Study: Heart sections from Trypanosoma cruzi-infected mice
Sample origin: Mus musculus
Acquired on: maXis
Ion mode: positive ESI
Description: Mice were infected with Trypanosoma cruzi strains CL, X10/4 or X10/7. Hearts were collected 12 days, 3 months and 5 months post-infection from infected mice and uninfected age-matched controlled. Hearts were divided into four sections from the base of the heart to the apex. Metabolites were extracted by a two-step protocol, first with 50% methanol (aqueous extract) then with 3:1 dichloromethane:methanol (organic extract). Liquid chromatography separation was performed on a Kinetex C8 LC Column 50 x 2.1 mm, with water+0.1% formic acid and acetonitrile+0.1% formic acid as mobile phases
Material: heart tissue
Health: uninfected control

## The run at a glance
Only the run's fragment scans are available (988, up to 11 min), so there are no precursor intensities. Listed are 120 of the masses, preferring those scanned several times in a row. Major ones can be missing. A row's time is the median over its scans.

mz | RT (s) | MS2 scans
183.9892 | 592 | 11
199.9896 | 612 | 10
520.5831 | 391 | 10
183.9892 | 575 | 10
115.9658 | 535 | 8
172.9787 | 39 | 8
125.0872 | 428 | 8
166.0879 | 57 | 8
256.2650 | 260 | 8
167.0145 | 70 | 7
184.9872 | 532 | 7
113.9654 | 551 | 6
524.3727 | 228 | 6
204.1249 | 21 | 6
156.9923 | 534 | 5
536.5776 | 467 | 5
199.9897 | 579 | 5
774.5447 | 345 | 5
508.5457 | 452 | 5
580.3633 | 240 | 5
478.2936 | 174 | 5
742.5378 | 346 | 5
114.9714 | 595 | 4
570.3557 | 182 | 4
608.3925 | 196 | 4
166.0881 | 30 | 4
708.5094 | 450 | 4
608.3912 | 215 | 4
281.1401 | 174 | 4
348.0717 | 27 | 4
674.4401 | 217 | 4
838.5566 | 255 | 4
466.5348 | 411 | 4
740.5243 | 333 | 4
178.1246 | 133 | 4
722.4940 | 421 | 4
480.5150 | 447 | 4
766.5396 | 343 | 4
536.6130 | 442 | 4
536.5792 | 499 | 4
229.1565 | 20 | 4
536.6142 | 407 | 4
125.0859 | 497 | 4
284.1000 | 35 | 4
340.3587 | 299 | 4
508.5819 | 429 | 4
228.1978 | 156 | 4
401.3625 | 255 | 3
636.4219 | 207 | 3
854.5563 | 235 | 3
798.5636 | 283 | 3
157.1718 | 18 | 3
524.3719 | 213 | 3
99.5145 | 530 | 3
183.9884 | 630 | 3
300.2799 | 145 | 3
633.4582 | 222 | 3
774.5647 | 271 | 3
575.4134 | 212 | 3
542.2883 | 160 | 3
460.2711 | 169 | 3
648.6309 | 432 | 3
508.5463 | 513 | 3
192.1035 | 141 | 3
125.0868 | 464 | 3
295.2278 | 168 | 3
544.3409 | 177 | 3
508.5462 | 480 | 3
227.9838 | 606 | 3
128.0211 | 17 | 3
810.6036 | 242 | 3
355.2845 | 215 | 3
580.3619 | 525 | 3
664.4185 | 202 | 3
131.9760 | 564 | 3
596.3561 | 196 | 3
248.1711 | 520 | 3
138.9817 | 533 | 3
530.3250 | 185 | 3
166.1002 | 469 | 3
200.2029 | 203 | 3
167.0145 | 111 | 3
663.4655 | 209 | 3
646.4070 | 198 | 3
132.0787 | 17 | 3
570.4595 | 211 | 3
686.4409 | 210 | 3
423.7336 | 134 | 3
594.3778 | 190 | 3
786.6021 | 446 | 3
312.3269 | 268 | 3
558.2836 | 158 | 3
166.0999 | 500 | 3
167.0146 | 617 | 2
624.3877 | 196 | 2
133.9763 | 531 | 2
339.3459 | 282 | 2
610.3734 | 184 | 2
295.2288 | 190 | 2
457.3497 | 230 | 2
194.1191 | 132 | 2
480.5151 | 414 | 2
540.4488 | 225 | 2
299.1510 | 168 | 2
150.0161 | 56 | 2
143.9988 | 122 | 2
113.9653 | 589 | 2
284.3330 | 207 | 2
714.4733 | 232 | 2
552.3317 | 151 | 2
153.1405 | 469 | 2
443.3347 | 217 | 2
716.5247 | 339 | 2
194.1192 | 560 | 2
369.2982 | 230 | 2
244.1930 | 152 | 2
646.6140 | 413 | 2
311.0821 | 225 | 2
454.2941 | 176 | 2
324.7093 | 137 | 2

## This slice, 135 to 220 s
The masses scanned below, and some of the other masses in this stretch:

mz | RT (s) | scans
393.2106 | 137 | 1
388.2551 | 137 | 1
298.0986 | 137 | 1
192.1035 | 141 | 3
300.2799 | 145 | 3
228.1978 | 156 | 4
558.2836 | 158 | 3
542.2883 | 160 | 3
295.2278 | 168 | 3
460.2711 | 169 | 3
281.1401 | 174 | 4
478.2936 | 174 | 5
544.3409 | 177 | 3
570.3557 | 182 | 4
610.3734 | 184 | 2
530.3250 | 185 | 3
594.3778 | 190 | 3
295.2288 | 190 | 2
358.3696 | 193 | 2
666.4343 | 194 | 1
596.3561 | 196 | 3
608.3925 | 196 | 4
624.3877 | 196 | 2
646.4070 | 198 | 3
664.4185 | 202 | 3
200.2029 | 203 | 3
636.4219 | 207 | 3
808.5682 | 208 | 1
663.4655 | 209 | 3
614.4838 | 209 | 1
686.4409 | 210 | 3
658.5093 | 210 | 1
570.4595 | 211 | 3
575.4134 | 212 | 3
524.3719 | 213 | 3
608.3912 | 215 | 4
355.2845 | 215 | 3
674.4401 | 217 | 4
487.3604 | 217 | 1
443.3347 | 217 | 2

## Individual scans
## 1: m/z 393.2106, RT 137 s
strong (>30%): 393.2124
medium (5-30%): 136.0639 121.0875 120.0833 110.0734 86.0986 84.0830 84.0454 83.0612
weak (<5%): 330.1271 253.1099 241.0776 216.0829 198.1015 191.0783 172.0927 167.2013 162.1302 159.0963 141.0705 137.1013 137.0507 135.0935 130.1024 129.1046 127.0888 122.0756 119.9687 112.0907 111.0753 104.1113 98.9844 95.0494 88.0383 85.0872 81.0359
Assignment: Ion formula probably C17H30N4NaO5+. This spectrum alone may not be enough to confirm it.

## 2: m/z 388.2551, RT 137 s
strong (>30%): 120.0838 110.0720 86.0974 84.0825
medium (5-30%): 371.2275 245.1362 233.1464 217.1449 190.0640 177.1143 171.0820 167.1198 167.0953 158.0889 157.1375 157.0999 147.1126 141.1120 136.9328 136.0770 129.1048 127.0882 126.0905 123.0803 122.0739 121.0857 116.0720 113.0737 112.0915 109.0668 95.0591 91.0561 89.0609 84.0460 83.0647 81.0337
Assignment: Losses from the precursor: NH3 to 371.2275. Fragments with one fitting formula: 136.0770 C8H10NO+, 127.0882 C6H11N2O+, 116.0720 C5H10NO2+, 89.0609 C4H9O2+, 86.0974 C5H12N+, 84.0460 C4H6NO+.

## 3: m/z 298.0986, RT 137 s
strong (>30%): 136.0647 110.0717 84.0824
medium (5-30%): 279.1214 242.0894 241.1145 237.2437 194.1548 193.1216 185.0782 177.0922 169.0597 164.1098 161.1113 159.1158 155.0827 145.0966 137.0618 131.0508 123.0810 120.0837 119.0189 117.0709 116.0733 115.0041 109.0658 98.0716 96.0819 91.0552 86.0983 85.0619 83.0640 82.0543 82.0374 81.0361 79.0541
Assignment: Ion C11H16N5O3S+, likely [M+H]+ of C11H15N5O3S; structure open. A better scan would help confirm this.
Peak formulas, by exact mass: 79.0541 C6H7+; 91.0552 C7H7+; 96.0819 C6H10N+; 98.0716 C4H8N3+; 109.0658 C7H9O+; 110.0717 C5H8N3+; 123.0810 C8H11O+; 145.0966 C6H13N2O2+; 155.0827 C7H11N2O2+

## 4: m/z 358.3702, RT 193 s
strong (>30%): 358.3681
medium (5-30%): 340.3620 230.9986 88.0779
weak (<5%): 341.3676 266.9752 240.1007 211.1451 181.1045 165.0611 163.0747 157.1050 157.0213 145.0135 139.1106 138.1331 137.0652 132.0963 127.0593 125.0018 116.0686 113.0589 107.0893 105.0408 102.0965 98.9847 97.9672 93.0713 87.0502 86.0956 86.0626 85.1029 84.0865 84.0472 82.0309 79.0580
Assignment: Ion formula probably C22H48NO2+. A better scan would help confirm this.

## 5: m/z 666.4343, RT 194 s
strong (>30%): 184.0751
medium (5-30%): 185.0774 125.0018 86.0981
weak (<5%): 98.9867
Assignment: A weak lead: PC 25:1;O2, C33H64NO10P, [M+H]+.

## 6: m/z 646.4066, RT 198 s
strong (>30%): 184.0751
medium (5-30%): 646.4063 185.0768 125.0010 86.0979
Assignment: Ion formula probably C33H61NO9P+.
Peak formulas, by exact mass: 86.0979 C5H12N+; 646.4063 C33H61NO9P+ (precursor)

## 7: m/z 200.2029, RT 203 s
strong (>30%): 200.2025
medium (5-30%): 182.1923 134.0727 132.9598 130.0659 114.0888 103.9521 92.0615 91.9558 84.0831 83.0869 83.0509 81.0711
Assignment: Ion formula probably C12H26NO+. A better scan would help confirm this.

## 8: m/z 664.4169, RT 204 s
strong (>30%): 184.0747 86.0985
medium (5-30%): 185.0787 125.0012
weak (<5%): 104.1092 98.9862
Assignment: Ion formula probably C33H63NO10P+.

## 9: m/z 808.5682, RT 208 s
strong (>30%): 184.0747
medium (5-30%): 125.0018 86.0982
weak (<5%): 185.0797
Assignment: Ion formula probably C42H83NO11P+. Likely class: Glycerophospholipids. A better scan would help confirm this.

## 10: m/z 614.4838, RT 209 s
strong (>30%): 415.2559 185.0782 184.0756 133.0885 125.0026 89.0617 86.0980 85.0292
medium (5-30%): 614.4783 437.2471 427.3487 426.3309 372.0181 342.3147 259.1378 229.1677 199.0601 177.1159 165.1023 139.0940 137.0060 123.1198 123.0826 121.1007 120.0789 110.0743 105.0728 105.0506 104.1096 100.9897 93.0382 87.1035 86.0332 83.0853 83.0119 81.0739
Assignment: Fragments with one fitting formula: 86.0980 C5H12N+, 85.0292 C4H5O2+, 83.0853 C6H11+.

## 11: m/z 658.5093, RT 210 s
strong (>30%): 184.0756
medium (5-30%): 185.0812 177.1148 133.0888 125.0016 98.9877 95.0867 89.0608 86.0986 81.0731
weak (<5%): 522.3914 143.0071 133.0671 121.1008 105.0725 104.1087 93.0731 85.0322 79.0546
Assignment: Fragments with one fitting formula: 95.0867 C7H11+, 89.0608 C4H9O2+.

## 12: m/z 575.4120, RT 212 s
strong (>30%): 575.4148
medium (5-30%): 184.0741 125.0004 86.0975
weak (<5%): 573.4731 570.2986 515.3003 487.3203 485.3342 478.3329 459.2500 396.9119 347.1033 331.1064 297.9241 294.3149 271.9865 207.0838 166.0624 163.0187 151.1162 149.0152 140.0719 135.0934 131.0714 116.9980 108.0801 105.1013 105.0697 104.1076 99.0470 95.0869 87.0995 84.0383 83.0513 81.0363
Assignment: Fragments with one fitting formula: 140.0719 C7H10NO2+, 105.1013 C4H13N2O+, 104.1076 C5H14NO+, 95.0869 C7H11+, 86.0975 C5H12N+.

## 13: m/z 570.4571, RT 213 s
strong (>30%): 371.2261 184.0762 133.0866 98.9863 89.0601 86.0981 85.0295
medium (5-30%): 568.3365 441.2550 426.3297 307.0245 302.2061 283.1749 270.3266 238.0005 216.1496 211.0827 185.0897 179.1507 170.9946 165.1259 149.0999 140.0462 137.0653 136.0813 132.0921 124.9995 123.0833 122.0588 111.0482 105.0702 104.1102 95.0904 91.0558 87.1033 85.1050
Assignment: Fragments with one fitting formula: 105.0702 C8H9+, 89.0601 C4H9O2+, 85.0295 C4H5O2+.

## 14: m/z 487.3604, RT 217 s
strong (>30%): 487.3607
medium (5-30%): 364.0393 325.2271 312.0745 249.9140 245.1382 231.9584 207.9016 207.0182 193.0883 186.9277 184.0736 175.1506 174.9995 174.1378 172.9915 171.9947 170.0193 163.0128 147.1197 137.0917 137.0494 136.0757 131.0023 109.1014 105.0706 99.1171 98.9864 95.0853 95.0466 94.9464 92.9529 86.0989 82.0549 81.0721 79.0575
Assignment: Fragments with one fitting formula: 109.1014 C8H13+, 105.0706 C8H9+, 99.1171 C7H15+.

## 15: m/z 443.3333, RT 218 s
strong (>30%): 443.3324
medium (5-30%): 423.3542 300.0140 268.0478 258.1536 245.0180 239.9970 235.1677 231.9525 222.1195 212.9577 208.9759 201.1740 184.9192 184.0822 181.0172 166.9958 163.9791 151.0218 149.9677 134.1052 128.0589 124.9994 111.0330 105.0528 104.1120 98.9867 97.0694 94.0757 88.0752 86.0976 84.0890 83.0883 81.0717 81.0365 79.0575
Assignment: Fragments with one fitting formula: 88.0752 C4H10NO+, 86.0976 C5H12N+.

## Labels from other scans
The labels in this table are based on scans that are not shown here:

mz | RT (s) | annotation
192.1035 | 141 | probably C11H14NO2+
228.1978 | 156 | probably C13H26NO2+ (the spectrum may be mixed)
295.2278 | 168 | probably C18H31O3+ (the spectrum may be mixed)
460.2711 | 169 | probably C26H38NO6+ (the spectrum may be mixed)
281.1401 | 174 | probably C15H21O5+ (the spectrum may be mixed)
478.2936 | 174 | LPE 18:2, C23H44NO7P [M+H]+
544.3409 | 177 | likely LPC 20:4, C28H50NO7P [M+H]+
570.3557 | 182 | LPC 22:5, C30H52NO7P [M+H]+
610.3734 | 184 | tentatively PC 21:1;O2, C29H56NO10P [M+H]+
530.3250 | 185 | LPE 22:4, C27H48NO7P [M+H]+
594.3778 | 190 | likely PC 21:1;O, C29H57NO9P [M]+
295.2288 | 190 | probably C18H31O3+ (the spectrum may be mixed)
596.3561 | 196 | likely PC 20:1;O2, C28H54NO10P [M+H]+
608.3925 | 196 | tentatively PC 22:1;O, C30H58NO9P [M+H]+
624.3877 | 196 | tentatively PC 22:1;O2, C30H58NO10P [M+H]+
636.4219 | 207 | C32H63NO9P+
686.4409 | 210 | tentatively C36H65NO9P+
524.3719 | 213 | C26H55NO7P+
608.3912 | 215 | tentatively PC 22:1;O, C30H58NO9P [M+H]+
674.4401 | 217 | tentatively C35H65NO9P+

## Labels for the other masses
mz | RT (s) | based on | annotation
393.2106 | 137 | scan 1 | tentatively C17H30N4NaO5+
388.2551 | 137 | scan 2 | unknown
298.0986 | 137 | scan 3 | probably C11H15N5O3S [M+H]+
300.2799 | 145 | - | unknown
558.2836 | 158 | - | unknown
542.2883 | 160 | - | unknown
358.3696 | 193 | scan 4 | tentatively C22H48NO2+
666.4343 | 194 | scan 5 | tentatively PC 25:1;O2, C33H64NO10P [M+H]+
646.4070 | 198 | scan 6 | tentatively C33H61NO9P+
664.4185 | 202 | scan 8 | tentatively C33H63NO10P+
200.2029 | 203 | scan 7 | tentatively C12H26NO+
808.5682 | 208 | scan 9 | tentatively C42H83NO11P+
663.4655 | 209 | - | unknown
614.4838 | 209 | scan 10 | unknown
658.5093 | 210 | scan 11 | unknown
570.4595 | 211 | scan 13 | unknown
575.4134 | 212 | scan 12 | unknown
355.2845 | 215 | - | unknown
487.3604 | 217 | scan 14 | unknown
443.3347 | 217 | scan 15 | unknown